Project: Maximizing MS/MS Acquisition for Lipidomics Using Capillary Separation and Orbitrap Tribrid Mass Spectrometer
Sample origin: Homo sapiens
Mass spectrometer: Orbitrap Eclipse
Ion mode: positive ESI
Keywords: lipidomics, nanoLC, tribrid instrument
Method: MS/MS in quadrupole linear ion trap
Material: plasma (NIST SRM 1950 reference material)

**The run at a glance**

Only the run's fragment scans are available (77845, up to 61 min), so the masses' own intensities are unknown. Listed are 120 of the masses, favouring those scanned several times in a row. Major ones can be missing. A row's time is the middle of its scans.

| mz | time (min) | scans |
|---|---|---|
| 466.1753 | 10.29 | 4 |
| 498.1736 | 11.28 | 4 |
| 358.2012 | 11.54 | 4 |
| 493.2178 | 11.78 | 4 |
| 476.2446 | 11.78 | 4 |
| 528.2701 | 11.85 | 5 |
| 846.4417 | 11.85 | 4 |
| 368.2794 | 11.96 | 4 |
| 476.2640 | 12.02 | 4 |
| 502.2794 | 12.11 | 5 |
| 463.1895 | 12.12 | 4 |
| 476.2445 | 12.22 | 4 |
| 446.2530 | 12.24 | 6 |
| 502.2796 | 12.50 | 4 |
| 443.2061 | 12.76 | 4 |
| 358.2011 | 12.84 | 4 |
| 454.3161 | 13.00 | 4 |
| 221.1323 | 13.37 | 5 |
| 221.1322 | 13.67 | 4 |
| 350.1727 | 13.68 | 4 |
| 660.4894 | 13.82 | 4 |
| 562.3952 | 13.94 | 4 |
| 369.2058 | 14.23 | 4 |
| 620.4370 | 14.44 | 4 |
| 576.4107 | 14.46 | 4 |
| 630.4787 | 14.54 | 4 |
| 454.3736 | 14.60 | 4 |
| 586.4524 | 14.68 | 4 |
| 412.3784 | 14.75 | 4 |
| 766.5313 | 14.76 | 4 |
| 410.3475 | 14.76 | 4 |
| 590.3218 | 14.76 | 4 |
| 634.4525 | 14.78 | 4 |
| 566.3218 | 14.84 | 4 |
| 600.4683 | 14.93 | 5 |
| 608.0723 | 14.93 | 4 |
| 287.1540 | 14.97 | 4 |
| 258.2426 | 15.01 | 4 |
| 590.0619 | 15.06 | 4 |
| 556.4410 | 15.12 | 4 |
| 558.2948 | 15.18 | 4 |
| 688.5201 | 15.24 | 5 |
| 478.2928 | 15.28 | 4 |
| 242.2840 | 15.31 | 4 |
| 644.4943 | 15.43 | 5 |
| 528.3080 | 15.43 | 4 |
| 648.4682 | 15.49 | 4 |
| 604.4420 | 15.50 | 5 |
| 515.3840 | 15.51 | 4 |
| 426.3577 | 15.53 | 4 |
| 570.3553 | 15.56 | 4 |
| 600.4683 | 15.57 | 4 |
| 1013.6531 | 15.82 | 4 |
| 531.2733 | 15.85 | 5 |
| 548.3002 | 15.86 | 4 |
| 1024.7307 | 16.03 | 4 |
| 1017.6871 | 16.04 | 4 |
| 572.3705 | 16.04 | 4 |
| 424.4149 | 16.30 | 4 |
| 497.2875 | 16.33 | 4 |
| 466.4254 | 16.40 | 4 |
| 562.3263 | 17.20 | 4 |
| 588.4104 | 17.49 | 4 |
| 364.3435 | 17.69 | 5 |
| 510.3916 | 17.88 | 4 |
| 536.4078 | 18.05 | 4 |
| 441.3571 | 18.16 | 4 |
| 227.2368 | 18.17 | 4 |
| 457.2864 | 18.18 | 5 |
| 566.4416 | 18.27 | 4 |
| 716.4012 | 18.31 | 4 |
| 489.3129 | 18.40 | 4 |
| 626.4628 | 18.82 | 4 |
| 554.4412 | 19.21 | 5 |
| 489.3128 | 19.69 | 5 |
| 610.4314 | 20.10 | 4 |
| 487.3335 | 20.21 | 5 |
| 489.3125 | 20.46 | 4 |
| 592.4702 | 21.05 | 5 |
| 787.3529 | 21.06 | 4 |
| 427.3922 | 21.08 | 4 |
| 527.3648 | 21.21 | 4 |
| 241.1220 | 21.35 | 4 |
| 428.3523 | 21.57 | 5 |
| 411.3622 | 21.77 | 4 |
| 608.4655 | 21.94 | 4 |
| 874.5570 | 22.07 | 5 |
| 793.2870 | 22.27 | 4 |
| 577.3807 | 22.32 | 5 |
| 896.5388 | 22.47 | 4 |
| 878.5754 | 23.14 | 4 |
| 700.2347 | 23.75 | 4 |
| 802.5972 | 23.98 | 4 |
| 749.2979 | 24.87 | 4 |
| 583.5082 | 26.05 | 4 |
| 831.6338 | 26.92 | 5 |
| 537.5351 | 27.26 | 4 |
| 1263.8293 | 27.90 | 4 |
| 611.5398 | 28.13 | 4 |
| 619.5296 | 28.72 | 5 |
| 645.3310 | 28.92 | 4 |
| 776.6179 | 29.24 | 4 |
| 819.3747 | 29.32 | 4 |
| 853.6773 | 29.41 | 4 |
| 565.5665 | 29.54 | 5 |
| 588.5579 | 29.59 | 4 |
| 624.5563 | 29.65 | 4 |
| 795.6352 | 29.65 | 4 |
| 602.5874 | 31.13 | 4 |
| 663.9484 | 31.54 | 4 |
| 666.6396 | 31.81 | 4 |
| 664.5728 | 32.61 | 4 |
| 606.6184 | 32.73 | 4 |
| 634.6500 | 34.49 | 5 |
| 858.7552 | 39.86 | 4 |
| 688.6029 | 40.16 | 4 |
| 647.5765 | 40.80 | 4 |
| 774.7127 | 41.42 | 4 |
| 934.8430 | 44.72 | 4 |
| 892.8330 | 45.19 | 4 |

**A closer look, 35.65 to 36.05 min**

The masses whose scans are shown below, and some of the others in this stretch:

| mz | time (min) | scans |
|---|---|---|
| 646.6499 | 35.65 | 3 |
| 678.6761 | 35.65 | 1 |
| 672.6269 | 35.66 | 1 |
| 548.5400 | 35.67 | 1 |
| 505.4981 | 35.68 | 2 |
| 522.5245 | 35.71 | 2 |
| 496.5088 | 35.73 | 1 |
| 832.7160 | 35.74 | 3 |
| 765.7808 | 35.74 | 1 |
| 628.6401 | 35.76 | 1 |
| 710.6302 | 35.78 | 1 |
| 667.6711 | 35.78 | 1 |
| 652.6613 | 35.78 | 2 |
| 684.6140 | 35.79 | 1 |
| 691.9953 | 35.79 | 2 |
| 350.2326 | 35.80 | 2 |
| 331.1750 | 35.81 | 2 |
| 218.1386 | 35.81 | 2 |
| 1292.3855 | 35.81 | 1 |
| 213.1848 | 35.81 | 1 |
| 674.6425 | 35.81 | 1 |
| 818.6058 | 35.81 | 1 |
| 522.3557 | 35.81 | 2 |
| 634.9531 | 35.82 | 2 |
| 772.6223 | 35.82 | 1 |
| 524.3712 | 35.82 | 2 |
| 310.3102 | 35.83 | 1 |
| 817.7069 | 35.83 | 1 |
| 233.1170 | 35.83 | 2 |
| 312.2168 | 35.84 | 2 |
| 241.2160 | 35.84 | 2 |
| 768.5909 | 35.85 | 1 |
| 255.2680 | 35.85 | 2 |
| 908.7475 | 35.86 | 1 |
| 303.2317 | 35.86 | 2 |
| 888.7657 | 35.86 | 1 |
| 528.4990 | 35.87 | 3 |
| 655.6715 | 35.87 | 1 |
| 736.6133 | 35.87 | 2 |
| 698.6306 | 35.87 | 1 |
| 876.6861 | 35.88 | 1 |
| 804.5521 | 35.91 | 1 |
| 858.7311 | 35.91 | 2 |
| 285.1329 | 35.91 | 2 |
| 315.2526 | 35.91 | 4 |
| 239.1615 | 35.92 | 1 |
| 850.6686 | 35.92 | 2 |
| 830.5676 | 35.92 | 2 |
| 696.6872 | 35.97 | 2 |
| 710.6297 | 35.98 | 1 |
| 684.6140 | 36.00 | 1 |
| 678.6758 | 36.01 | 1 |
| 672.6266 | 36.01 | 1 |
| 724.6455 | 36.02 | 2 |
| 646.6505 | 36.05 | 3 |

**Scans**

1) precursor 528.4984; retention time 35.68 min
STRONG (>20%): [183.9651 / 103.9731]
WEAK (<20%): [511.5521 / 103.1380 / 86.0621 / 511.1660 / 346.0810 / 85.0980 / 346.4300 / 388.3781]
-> Tentative composition C32H66NO4+. Much of the strong signal is not assigned to this ion.

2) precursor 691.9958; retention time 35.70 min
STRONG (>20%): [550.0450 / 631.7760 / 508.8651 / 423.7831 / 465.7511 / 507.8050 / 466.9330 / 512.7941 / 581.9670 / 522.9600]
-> Likely inorganic or metal-containing ion. (p = 0.65)

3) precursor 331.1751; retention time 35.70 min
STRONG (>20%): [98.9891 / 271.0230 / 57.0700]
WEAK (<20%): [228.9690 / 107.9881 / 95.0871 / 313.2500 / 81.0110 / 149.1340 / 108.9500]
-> No confident match or formula.

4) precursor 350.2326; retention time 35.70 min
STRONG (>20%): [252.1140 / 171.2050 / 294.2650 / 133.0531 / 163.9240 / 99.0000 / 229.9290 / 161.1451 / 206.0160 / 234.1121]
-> Tentative composition C20H32NO4+. Much of the strong signal is not assigned to this ion.

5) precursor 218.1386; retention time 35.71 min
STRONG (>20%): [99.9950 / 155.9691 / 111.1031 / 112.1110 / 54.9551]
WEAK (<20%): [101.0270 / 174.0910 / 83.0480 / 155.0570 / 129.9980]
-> Tentative composition C10H20NO4+. Much of the strong signal is not assigned to this ion.

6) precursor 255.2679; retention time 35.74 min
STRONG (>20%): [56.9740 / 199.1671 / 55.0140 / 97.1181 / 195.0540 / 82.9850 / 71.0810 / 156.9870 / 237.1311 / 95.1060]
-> No confident match or formula.

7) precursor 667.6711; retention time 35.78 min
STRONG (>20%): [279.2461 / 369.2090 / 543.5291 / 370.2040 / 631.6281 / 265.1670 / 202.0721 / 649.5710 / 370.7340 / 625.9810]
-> Tentative composition C42H87N2O3+. This ion alone may not settle the call. Much of the strong signal is not assigned to this ion.

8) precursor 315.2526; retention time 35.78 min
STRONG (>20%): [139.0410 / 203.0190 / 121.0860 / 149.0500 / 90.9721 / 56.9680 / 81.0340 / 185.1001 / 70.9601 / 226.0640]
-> Ion formula C18H35O4+; adduct and structure open. This scan alone may not settle the call. Much of the strong signal is not assigned to this ion.

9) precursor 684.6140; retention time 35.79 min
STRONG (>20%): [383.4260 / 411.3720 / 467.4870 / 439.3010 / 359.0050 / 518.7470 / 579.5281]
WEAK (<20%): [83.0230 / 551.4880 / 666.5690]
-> Tentative composition C41H82NO6+.

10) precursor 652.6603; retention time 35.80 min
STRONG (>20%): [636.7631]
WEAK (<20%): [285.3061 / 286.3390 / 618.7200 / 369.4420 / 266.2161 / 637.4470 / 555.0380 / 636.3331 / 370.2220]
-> Ion formula C42H86NO3+; adduct and structure open. This scan alone may not settle the call. Much of the strong signal is not assigned to this ion.

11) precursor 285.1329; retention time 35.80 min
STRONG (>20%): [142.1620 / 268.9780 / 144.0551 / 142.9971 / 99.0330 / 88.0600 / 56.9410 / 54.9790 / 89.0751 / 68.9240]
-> Unknown.

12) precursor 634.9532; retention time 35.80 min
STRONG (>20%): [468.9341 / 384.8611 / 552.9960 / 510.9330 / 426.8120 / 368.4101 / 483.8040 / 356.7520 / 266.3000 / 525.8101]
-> Likely inorganic or metal-containing ion. (p = 0.65)

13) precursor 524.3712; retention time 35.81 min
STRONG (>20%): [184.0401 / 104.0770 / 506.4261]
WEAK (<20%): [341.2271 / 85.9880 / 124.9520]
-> Tentative composition C26H55NO7P+. This scan alone may not settle the call.

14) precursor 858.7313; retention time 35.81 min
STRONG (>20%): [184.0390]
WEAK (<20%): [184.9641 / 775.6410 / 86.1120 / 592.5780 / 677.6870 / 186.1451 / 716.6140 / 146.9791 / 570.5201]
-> Tentative composition C50H101NO7P+. This scan alone may not settle the call.

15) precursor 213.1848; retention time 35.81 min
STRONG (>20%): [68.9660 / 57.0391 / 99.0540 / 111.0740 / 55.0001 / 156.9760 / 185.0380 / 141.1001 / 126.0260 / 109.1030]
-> Tentative composition C13H25O2+. Much of the strong signal is not assigned to this ion.

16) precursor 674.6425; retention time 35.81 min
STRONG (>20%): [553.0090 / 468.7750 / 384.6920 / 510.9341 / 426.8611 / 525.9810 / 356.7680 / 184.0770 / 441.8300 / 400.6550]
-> Likely inorganic or metal-containing ion. (p = 0.65)

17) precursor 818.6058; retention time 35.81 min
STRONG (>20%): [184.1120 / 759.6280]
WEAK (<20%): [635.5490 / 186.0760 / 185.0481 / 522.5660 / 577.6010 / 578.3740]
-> Tentative composition C48H85NO7P+.
Assigned peaks: 184.1120 = C13H14N+ | 186.0760 = C8H12NO4+ | 635.5490 = C40H76O3P+

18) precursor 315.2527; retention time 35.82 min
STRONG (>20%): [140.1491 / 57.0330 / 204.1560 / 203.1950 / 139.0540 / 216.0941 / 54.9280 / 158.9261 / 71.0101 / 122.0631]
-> Tentative composition C18H35O4+. Much of the strong signal is not assigned to this ion.

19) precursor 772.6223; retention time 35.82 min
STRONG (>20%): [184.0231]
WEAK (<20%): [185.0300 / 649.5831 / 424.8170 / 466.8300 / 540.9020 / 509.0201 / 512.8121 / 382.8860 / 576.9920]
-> Tentative composition C44H87NO7P+.

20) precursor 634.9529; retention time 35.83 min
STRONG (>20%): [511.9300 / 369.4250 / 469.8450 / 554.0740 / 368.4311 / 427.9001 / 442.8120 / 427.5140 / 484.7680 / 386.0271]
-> Likely inorganic or metal-containing ion. (p = 0.65)

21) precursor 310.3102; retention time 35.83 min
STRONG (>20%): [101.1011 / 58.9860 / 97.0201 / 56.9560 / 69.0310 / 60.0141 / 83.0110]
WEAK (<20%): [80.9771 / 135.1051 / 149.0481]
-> Tentative composition C20H40NO+. Much of the strong signal is not assigned to this ion.

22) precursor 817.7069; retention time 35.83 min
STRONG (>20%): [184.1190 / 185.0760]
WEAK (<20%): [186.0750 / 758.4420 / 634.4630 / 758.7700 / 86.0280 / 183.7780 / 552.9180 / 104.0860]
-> Tentative composition C47H96N2O6P+. What was isolated is the M+2 isotope of that ion.

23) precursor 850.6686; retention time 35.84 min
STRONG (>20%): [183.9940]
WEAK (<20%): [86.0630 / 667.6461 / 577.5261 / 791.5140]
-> Tentatively the lipid PC 42:3 (C50H94NO8P, [M+H-H2O]+). (p = 0.57)

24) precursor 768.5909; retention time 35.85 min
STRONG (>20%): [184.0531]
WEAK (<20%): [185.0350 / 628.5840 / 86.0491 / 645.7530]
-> Tentative composition C44H83NO7P+.

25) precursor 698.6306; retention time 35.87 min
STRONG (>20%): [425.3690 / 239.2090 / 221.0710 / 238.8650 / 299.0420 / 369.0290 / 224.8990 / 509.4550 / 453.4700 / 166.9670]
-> Tentative composition C42H84NO6+.

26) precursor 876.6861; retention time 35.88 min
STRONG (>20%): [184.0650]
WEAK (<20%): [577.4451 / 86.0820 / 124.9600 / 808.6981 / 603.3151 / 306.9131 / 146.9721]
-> Tentative composition C52H95NO7P+. This scan alone may not settle the call. (p = 0.72)

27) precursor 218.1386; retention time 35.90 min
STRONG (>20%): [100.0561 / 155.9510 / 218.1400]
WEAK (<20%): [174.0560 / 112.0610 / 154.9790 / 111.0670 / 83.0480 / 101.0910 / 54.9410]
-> Tentative composition C10H20NO4+. Much of the strong signal is not assigned to this ion.

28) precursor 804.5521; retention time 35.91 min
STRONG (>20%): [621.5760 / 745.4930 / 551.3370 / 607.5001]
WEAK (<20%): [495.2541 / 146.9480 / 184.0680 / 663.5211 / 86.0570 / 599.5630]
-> Ion formula C44H80NNaO8P+; adduct and structure open. This scan alone may not settle the call.

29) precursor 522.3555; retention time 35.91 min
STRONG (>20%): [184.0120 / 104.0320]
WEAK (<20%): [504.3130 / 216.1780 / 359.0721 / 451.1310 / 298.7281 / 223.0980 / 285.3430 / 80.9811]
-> Tentative composition C26H53NO7P+. (p = 0.57)

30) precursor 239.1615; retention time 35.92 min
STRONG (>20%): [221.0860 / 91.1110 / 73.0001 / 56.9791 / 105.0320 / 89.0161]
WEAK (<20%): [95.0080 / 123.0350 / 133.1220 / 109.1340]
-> No confident match or formula.

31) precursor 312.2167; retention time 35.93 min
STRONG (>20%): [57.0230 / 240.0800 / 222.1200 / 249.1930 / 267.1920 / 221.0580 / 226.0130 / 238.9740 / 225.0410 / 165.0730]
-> Tentative composition C17H30NO4+. Much of the strong signal is not assigned to this ion.

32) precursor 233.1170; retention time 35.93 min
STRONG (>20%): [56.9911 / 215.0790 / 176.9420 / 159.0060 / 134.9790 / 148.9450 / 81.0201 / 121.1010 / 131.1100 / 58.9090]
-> Unassigned.

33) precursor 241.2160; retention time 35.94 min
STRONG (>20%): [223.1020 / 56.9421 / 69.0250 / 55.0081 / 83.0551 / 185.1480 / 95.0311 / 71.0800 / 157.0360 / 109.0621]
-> Not annotated.

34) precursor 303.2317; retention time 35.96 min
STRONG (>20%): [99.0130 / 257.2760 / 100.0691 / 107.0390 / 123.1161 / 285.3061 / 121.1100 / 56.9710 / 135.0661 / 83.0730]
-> Tentative composition C20H31O2+. Much of the strong signal is not assigned to this ion.

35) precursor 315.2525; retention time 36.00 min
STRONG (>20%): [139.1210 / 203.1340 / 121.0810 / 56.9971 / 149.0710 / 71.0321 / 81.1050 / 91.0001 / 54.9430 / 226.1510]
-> Not annotated.

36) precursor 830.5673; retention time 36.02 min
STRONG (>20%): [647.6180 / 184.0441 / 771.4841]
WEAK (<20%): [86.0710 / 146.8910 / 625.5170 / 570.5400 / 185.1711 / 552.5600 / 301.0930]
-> Tentative composition C46H82NNaO8P+.

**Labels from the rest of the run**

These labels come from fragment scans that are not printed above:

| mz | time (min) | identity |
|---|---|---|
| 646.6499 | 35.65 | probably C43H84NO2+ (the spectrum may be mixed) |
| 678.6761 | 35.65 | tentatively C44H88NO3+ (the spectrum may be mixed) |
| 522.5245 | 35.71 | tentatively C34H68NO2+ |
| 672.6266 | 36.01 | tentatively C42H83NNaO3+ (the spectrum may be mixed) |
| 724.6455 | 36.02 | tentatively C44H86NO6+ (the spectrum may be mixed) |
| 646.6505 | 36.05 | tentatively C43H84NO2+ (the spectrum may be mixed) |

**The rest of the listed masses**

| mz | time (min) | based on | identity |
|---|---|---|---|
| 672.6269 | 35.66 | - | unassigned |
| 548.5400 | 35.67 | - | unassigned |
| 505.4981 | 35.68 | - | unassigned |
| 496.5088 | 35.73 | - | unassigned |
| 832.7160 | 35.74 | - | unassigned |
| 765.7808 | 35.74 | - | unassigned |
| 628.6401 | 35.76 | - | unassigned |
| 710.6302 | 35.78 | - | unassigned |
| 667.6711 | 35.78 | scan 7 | tentatively C42H87N2O3+ (the spectrum may be mixed) |
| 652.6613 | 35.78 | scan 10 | probably C42H86NO3+ (the spectrum may be mixed) |
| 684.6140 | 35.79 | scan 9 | tentatively C41H82NO6+ |
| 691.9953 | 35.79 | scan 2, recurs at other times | probably an inorganic or metal-containing ion (perhaps background, or a peak's tail) |
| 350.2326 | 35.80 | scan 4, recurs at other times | tentatively C20H32NO4+ (the spectrum may be mixed) (perhaps background, or a peak's tail) |
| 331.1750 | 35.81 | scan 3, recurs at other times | unassigned (perhaps background, or a peak's tail) |
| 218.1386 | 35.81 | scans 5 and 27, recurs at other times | tentatively C10H20NO4+ (the spectrum may be mixed) (perhaps background, or a peak's tail) |
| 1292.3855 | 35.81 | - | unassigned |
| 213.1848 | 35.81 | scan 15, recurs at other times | tentatively C13H25O2+ (the spectrum may be mixed) (perhaps background, or a peak's tail) |
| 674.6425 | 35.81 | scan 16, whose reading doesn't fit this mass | unassigned |
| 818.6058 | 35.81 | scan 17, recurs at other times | tentatively C48H85NO7P+ (perhaps background, or a peak's tail) |
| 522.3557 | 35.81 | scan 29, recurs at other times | tentatively C26H53NO7P+ (perhaps background, or a peak's tail) |
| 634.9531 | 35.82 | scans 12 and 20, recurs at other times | probably an inorganic or metal-containing ion (perhaps background, or a peak's tail) |
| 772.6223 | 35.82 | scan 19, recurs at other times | tentatively C44H87NO7P+ (perhaps background, or a peak's tail) |
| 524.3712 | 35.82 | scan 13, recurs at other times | tentatively C26H55NO7P+ (perhaps background, or a peak's tail) |
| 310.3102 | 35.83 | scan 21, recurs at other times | tentatively C20H40NO+ (the spectrum may be mixed) (perhaps background, or a peak's tail) |
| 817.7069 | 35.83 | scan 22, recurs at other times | perhaps an isotope peak of C47H96N2O6P+ (perhaps background, or a peak's tail) |
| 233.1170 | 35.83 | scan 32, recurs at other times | unassigned (perhaps background, or a peak's tail) |
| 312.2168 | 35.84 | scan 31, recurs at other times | tentatively C17H30NO4+ (the spectrum may be mixed) (perhaps background, or a peak's tail) |
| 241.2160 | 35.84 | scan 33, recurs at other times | unassigned (perhaps background, or a peak's tail) |
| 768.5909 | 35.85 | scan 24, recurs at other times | tentatively C44H83NO7P+ (perhaps background, or a peak's tail) |
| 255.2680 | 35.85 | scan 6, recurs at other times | unassigned (perhaps background, or a peak's tail) |
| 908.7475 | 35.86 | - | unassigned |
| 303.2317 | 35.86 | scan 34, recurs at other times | tentatively C20H31O2+ (the spectrum may be mixed) (perhaps background, or a peak's tail) |
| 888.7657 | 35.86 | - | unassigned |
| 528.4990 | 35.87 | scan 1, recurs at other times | tentatively C32H66NO4+ (the spectrum may be mixed) (perhaps background, or a peak's tail) |
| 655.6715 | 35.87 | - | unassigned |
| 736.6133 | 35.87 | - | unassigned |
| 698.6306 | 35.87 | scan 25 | tentatively C42H84NO6+ |
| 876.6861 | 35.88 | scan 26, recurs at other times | tentatively C52H95NO7P+ (perhaps background, or a peak's tail) |
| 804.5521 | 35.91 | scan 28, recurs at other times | probably C44H80NNaO8P+ (perhaps background, or a peak's tail) |
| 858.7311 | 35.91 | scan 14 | tentatively C50H101NO7P+ |
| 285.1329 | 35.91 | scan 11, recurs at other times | unassigned (perhaps background, or a peak's tail) |
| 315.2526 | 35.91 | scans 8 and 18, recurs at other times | probably C18H35O4+ (the spectrum may be mixed) (perhaps background, or a peak's tail) |
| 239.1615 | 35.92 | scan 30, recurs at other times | unassigned (perhaps background, or a peak's tail) |
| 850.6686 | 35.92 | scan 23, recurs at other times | tentatively PC 42:3, C50H94NO8P [M+H-H2O]+ (perhaps background, or a peak's tail) |
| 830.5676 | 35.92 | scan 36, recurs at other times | tentatively C46H82NNaO8P+ (perhaps background, or a peak's tail) |
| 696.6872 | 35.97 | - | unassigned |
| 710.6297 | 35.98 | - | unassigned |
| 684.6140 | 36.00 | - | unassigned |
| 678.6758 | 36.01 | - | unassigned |